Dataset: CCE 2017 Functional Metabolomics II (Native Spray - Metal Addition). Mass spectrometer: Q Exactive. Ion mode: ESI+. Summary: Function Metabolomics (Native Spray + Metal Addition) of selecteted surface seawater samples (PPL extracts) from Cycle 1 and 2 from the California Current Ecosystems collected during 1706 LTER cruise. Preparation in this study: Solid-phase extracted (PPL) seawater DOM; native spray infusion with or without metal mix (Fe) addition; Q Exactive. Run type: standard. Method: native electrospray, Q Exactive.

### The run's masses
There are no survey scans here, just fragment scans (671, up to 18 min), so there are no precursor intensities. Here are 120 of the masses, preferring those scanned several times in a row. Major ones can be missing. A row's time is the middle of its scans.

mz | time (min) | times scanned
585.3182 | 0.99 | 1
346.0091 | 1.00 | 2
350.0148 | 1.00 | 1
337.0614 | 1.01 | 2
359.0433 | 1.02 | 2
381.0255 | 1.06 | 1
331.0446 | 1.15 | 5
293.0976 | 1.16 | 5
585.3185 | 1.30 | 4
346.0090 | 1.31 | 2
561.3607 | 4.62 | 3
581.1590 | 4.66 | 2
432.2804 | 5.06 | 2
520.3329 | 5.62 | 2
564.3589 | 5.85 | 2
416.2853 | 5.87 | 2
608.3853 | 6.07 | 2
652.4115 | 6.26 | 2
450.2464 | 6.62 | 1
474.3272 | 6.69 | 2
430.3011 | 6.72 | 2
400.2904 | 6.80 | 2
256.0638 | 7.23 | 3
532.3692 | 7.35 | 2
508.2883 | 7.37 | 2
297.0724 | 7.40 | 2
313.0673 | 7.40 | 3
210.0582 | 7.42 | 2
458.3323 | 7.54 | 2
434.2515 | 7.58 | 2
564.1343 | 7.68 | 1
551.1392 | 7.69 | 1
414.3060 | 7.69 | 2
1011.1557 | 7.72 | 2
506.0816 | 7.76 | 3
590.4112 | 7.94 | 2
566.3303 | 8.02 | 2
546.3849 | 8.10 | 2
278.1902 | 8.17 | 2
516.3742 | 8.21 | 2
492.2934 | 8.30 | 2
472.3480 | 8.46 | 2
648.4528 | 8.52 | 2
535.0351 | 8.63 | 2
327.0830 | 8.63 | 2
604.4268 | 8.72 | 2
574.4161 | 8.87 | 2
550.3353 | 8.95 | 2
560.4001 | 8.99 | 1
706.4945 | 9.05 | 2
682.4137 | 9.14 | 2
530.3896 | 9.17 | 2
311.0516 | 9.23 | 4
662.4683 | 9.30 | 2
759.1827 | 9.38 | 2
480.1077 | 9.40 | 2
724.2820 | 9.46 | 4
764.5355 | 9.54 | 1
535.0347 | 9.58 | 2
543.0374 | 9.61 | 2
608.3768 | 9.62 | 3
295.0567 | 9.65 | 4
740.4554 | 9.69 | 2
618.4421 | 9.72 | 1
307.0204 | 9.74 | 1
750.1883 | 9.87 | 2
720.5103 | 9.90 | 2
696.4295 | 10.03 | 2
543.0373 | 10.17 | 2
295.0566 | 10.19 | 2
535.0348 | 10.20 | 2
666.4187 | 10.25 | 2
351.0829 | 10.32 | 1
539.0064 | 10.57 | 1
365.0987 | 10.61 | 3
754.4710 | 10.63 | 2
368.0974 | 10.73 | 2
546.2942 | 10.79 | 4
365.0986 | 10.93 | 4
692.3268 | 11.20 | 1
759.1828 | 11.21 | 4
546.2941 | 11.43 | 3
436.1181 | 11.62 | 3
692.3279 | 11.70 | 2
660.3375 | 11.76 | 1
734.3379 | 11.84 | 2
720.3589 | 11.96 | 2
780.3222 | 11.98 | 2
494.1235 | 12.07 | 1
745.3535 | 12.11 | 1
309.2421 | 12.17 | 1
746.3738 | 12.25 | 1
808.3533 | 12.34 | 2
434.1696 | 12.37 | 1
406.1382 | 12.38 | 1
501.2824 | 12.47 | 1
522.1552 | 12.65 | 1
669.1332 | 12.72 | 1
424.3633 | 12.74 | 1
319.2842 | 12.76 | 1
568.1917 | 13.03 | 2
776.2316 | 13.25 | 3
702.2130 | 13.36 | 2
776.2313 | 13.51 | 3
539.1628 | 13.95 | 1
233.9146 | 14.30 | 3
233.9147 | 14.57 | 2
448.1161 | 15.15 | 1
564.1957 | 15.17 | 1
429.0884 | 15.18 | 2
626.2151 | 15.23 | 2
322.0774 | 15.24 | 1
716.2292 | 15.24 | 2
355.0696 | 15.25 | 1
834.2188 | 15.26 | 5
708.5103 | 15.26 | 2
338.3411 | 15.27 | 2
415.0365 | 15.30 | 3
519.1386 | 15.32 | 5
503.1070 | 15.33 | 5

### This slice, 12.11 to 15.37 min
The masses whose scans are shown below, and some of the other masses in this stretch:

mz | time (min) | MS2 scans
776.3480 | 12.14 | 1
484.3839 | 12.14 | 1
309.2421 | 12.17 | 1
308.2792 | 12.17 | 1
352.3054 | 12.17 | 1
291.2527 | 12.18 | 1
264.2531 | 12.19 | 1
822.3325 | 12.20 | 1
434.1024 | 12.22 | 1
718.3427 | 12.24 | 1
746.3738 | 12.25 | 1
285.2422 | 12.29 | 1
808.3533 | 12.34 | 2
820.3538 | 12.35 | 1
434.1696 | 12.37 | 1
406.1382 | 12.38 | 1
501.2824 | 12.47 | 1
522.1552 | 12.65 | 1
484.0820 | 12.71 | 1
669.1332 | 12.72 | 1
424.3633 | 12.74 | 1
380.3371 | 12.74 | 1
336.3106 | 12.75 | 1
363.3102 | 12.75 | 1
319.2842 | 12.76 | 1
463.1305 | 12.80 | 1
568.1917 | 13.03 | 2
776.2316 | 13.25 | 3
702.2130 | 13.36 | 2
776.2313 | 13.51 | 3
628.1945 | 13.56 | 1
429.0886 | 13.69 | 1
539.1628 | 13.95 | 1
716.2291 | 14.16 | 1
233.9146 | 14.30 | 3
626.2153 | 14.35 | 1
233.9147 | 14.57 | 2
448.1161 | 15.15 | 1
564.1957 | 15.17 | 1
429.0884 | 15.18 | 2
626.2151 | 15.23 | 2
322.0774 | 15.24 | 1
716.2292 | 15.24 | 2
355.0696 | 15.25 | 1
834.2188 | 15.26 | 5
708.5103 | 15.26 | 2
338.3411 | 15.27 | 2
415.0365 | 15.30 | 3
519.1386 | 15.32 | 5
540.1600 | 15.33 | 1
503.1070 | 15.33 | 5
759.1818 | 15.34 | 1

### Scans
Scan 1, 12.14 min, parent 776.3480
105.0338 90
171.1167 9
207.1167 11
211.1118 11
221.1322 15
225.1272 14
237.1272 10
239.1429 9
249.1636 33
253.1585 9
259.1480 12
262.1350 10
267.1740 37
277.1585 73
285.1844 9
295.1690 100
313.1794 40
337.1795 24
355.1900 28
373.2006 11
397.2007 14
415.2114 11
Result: Ion C39H54NO15+, likely [M+NH4]+ of C39H50O15; structure open. (p = 0.97).
Peak formulas, by exact mass:
415.2114 C24H31O6+
397.2007 C24H29O5+
373.2006 C22H29O5+
355.1900 C22H27O4+
337.1795 C22H25O3+
313.1794 C20H25O3+
295.1690 C20H23O2+
285.1844 C19H25O2+
277.1585 C20H21O+
267.1740 C19H23O+
259.1480 C20H19+
253.1585 C18H21O+
249.1636 C19H21+
239.1429 C17H19O+
237.1272 C17H17O+
225.1272 C16H17O+
221.1322 C17H17+
211.1118 C15H15O+
207.1167 C16H15+
171.1167 C13H15+
105.0338 C7H5O+

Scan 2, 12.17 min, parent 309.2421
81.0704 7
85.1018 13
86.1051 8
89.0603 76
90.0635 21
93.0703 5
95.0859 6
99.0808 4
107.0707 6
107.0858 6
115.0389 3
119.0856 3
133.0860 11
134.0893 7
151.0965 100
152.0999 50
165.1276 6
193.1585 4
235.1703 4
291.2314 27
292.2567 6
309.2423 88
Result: Composition C19H33O3+; not identified further.

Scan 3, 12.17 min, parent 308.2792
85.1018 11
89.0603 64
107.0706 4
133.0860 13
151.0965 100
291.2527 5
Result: [M+NH4]+ of C16H34O4; a weak lead is 2-[2-(2-decoxyethoxy)ethoxy]ethanol, CCCCCCCCCCOCCOCCOCCO or something close to it. (p = 0.56). Class: Organooxygen compounds.
Peak formulas, by exact mass:
291.2527 C16H35O4+ (NH3 lost)
151.0965 C6H15O4+ (C10H23N lost)
107.0706 C4H11O3+
85.1018 C6H13+

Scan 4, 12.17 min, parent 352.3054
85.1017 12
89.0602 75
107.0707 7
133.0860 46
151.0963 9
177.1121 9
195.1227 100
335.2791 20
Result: Ion C18H42NO5+, likely [M+NH4]+ of C18H38O5; structure open. (p = 0.98).
Structure candidates for C18H38O5 [M+NH4]+, most likely first:
2-[2-[2-(2-decoxyethoxy)ethoxy]ethoxy]ethanol, CCCCCCCCCCOCCOCCOCCOCCO (0.37)
2-[2-[2-[2-(8-methylnonoxy)ethoxy]ethoxy]ethoxy]ethanol, CC(C)CCCCCCCOCCOCCOCCOCCO (0.05)
something else (0.58)
Peak formulas, by exact mass:
335.2791 C18H39O5+ (NH3 lost)
195.1227 C8H19O5+ (C10H23N lost)
151.0963 C6H15O4+
107.0707 C4H11O3+
85.1017 C6H13+

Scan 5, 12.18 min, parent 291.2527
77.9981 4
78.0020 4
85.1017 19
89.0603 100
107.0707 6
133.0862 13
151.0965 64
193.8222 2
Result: Appears at about the same time as scan 3, and the two masses fit one molecule, C16H34O4, as [M+NH4]+ there and [M+H]+ here. The ion is then C16H35O4+.
Peak formulas, by exact mass:
151.0965 C6H15O4+ (C10H20 lost)
107.0707 C4H11O3+ (C12H24O lost)
85.1017 C6H13+

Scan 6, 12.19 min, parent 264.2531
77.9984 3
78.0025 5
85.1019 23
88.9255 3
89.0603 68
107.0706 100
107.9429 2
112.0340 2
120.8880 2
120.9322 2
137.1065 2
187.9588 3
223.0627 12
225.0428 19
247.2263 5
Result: Ion C14H34NO3+, likely [M+NH4]+ of C14H30O3; structure open. (p = 0.96).
Structure candidates for C14H30O3 [M+NH4]+, most likely first:
2-(2-decoxyethoxy)ethanol, CCCCCCCCCCOCCOCCO (0.30)
2-[2-(8-methylnonoxy)ethoxy]ethanol, CC(C)CCCCCCCOCCOCCO (0.07)
something else (0.63)
Peak formulas, by exact mass:
247.2263 C14H31O3+ (NH3 lost)
107.0706 C4H11O3+ (C10H23N lost)
85.1019 C6H13+

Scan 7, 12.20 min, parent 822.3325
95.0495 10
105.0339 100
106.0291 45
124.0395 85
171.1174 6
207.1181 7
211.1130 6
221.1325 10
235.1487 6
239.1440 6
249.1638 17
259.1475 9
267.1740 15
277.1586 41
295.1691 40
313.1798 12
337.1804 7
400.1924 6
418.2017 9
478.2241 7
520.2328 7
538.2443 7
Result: Ion C43H52NO15+, likely [M+H]+ of C43H51NO15; structure open. (p = 0.97).
Peak formulas, by exact mass:
538.2443 C30H36NO8+
520.2328 C30H34NO7+
478.2241 C28H32NO6+
418.2017 C26H28NO4+
400.1924 C26H26NO3+
337.1804 C22H25O3+
313.1798 C20H25O3+
295.1691 C20H23O2+
277.1586 C20H21O+
267.1740 C19H23O+
249.1638 C19H21+
239.1440 C17H19O+
235.1487 C18H19+
221.1325 C17H17+
211.1130 C15H15O+
207.1181 C16H15+
171.1174 C13H15+
124.0395 C6H6NO2+
106.0291 C6H4NO+
105.0339 C7H5O+
95.0495 C6H7O+

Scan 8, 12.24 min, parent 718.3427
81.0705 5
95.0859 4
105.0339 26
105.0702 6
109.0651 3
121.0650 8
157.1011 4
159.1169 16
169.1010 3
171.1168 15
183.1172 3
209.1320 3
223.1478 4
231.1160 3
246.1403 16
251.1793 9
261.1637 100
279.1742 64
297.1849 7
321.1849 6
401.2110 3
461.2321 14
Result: Ion C37H52NO13+, likely [M+NH4]+ of C37H48O13; structure open. (p = 0.91).
Peak formulas, by exact mass:
461.2321 C29H33O5+
321.1849 C22H25O2+
297.1849 C20H25O2+
279.1742 C20H23O+
261.1637 C20H21+
251.1793 C19H23+
246.1403 C19H18+•
223.1478 C17H19+
171.1168 C13H15+
159.1169 C12H15+
121.0650 C8H9O+
105.0702 C8H9+
105.0339 C7H5O+
81.0705 C6H9+

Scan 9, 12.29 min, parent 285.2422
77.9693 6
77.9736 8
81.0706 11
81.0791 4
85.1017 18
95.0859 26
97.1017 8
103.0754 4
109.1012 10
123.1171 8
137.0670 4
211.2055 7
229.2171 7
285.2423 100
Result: Tentatively the lipid MG 14:0 (C17H34O4, [M+H-H2O]+). (p = 0.66).
Peak formulas, by exact mass:
285.2423 C17H33O3+ precursor
229.2171 C14H29O2+ (C3H4O lost)
211.2055 C14H27O+ (C3H6O2 lost)
123.1171 C9H15+ (C8H18O3 lost)
109.1012 C8H13+ (C9H20O3 lost)
103.0754 C5H11O2+ (C12H22O lost)
97.1017 C7H13+ (C10H20O3 lost)
95.0859 C7H11+ (C10H22O3 lost)
85.1017 C6H13+
81.0706 C6H9+

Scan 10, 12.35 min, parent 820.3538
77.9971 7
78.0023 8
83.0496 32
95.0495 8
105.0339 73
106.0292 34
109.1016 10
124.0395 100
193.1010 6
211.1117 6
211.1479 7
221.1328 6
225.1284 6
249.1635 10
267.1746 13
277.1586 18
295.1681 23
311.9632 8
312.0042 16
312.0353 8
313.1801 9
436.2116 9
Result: Tentative composition C44H54NO14+. (p = 0.79).
Peak formulas, by exact mass:
436.2116 C26H30NO5+
313.1801 C20H25O3+
312.0353 C12H10NO9+
277.1586 C20H21O+
267.1746 C19H23O+
249.1635 C19H21+
225.1284 C16H17O+
221.1328 C17H17+
211.1479 C16H19+
211.1117 C15H15O+
193.1010 C15H13+
124.0395 C6H6NO2+
109.1016 C8H13+
106.0292 C6H4NO+
105.0339 C7H5O+
95.0495 C6H7O+
83.0496 C5H7O+
77.9971 C4NO+

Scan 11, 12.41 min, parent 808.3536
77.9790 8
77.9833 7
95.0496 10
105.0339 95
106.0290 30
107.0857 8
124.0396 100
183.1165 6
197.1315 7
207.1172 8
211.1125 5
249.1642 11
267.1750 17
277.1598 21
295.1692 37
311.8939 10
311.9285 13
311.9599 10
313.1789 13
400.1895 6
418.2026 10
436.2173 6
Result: Ion C43H54NO14+, likely [M+H]+ of C43H53NO14; structure open. (p = 0.96). Class: Prenol lipids.
Structure candidates for C43H53NO14 [M+H]+, most likely first:
Jatrophane 3, C=C1C(OC(=O)C(C)C)C(O)C(OC(=O)c2cccnc2)C(C)(C)C=CC(C)C(OC(C)=O)C2(O)CC(C)(OC(C)=O)C(OC(=O)c3ccccc3)C2C1OC(C)=O (0.13)
something else (0.87)
Peak formulas, by exact mass:
436.2173 C19H34NO10+
418.2026 C26H28NO4+
295.1692 C20H23O2+
277.1598 C20H21O+
267.1750 C19H23O+
249.1642 C19H21+
211.1125 C15H15O+
207.1172 C16H15+
183.1165 C14H15+
124.0396 C6H6NO2+
107.0857 C8H11+
106.0290 C6H4NO+
105.0339 C7H5O+
95.0496 C6H7O+

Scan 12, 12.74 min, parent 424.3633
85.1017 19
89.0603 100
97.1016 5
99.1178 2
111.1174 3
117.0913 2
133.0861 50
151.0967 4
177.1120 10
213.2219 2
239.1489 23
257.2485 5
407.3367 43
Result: Likely Laureth-5, CCCCCCCCCCCCOCCOCCOCCOCCOCCO or a close isomer (C22H46O6, [M+NH4]+). (p = 0.82).
Peak formulas, by exact mass:
407.3367 C22H47O6+ (NH3 lost)
239.1489 C10H23O6+ (C12H27N lost)
97.1016 C7H13+
85.1017 C6H13+

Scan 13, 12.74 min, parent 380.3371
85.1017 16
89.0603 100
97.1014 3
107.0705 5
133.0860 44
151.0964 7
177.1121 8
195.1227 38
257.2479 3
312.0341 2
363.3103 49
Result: Likely 3,6,9,12-Tetraoxatetracosan-1-ol, CCCCCCCCCCCCOCCOCCOCCOCCO or a close isomer (C20H42O5, [M+NH4]+). (p = 0.83).
Peak formulas, by exact mass:
363.3103 C20H43O5+ (NH3 lost)
195.1227 C8H19O5+ (C12H27N lost)
151.0964 C6H15O4+
107.0705 C4H11O3+
85.1017 C6H13+

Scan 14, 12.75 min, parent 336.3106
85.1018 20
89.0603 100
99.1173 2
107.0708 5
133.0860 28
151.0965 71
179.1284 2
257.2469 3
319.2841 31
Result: Likely Triethylene Glycol Monododecyl Ether, CCCCCCCCCCCCOCCOCCOCCO or a close isomer (C18H38O4, [M+NH4]+). (p = 0.72).
Peak formulas, by exact mass:
319.2841 C18H39O4+ (NH3 lost)
151.0965 C6H15O4+ (C12H27N lost)
107.0708 C4H11O3+
85.1018 C6H13+

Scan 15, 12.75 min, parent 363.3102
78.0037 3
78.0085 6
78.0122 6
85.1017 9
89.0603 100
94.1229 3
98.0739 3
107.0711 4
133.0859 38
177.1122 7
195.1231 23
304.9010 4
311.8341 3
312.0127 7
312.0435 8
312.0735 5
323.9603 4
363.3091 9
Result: Comes out with scan 13, and together they fit one molecule, C20H42O5, as [M+NH4]+ there and [M+H]+ here. That would make the ion C20H43O5+.
Peak formulas, by exact mass:
363.3091 C20H43O5+ precursor
195.1231 C8H19O5+ (C12H24 lost)
85.1017 C6H13+

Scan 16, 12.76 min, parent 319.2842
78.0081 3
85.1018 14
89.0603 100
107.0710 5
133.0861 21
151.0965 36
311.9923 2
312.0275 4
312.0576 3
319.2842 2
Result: Elutes with scan 14, and together they fit one molecule, C18H38O4, as [M+NH4]+ there and [M+H]+ here. [M+H]+ of C18H38O4. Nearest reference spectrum Triethylene Glycol Monododecyl Ether, CCCCCCCCCCCCOCCOCCOCCO; the fit is partial, so an isomer is as likely. Branching and double-bond position are not determined by this spectrum.
Peak formulas, by exact mass:
319.2842 C18H39O4+ precursor
151.0965 C6H15O4+ (C12H24 lost)
107.0710 C4H11O3+
85.1018 C6H13+

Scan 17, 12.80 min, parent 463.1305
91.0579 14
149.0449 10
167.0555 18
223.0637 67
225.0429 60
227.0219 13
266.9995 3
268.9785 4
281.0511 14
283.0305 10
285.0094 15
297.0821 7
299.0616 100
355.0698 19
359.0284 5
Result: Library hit: CC1CN(c2ccc(OC(F)(F)F)cc2)CC(C)N1S(=O)(=O)c1cccc2c1CC(C(=O)O)C2; C23H25F3N2O5S; [M+H-2H2O]+.
Peak formulas, by exact mass:
355.0698 C19H10F3N2O2+
299.0616 C16H13NO3S+•
297.0821 C20H10FN2+
283.0305 C15H9NO3S+•
281.0511 C16H11NO2S+•
91.0579 C4H11S+

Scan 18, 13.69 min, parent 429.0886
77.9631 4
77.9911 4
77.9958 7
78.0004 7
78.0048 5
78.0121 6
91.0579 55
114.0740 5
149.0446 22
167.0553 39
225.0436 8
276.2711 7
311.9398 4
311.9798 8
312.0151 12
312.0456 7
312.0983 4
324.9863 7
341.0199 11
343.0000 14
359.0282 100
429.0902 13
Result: Likely siloxane background ion. (p = 0.95)

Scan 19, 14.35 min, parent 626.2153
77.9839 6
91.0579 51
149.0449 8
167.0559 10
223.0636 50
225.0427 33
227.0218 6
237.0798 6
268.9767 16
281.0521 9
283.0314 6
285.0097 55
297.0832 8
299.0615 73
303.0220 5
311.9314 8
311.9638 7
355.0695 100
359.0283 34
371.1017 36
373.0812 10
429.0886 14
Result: Likely siloxane background ion. (p = 0.95)

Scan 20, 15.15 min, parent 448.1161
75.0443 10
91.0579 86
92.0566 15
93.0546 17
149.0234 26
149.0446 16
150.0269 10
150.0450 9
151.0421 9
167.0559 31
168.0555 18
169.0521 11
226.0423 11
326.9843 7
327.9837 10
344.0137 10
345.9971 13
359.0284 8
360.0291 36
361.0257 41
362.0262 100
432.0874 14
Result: Likely metal adduct ion. (p = 0.54)

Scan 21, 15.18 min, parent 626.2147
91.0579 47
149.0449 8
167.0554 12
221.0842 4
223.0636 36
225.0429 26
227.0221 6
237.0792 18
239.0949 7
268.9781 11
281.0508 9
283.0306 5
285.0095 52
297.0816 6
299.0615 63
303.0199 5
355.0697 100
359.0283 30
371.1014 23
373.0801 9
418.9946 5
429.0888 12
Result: Likely siloxane background ion. (p = 0.95)

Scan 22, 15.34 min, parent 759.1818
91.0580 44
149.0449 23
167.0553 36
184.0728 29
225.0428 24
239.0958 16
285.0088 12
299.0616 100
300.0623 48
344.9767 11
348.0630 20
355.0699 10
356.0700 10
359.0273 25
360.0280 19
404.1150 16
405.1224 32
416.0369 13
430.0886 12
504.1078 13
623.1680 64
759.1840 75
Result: Likely siloxane background ion. (p = 0.95)

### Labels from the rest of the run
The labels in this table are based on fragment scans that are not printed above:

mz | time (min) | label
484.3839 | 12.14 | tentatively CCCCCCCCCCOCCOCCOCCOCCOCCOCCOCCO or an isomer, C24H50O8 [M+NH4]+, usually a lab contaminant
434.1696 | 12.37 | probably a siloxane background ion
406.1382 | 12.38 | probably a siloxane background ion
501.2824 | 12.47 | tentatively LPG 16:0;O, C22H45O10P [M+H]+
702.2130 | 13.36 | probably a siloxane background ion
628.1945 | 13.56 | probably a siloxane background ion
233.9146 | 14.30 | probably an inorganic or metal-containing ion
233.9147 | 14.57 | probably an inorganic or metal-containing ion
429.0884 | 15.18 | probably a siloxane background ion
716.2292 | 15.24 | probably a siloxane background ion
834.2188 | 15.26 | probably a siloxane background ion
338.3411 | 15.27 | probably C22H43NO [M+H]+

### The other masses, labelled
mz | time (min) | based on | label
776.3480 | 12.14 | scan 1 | probably C39H50O15 [M+NH4]+
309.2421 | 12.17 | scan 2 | probably C19H33O3+
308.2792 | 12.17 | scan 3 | tentatively 2-[2-(2-decoxyethoxy)ethoxy]ethanol or an isomer, C16H34O4 [M+NH4]+, usually a lab contaminant
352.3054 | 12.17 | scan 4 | probably C18H38O5 [M+NH4]+
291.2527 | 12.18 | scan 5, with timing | probably [M+H]+ of the molecule that gives 308.2792 (tentatively 2-[2-(2-decoxyethoxy)ethoxy]ethanol or an isomer), usually a lab contaminant
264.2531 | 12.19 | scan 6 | probably C14H30O3 [M+NH4]+
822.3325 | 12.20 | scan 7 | probably C43H51NO15 [M+H]+
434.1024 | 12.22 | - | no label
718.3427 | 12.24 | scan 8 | probably C37H48O13 [M+NH4]+
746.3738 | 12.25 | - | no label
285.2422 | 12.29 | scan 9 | tentatively MG 14:0, C17H34O4 [M+H-H2O]+
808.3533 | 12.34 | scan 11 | probably C43H53NO14 [M+H]+
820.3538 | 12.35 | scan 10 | tentatively C44H54NO14+
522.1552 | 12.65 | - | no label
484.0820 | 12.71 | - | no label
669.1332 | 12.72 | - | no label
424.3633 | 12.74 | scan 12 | likely Laureth-5 or an isomer, C22H46O6 [M+NH4]+, usually a lab contaminant
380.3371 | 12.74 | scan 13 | likely 3,6,9,12-Tetraoxatetracosan-1-ol or an isomer, C20H42O5 [M+NH4]+, usually a lab contaminant
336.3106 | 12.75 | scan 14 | likely Triethylene Glycol Monododecyl Ether or an isomer, C18H38O4 [M+NH4]+, usually a lab contaminant
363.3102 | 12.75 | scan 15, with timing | probably [M+H]+ of the molecule that gives 380.3371 (likely 3,6,9,12-Tetraoxatetracosan-1-ol or an isomer), usually a lab contaminant
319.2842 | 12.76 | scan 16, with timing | probably [M+H]+ of the molecule that gives 336.3106 (likely Triethylene Glycol Monododecyl Ether or an isomer), usually a lab contaminant
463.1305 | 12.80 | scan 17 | putatively CC1CN(c2ccc(OC(F)(F)F)cc2)CC(C)N1S(=O)(=O)c1cccc2c1CC(C(=O)O)C2, C23H25F3N2O5S [M+H-2H2O]+
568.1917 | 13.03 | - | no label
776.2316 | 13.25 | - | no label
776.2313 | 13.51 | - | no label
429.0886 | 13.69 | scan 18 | probably a siloxane background ion
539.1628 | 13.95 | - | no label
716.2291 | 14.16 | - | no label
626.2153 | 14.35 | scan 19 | probably a siloxane background ion
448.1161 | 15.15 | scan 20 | probably a metal adduct ion
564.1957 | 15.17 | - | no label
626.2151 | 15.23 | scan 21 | probably a siloxane background ion
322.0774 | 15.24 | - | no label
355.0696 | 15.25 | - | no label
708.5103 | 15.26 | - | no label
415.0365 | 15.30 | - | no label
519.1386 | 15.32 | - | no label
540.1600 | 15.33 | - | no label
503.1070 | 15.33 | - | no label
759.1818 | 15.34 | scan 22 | probably a siloxane background ion

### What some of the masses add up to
- At 12.17 min, 2 masses probably come from one molecule, tentatively 2-[2-(2-decoxyethoxy)ethoxy]ethanol or an isomer (C16H34O4), usually a lab contaminant: 308.2792 [M+NH4]+ and 291.2527 [M+H]+.
- At 12.74 min, 2 masses probably come from one molecule, likely 3,6,9,12-Tetraoxatetracosan-1-ol or an isomer (C20H42O5), usually a lab contaminant: 380.3371 [M+NH4]+ and 363.3102 [M+H]+.
- At 12.75 min, 2 masses probably come from one molecule, likely Triethylene Glycol Monododecyl Ether or an isomer (C18H38O4), usually a lab contaminant: 336.3106 [M+NH4]+ and 319.2842 [M+H]+.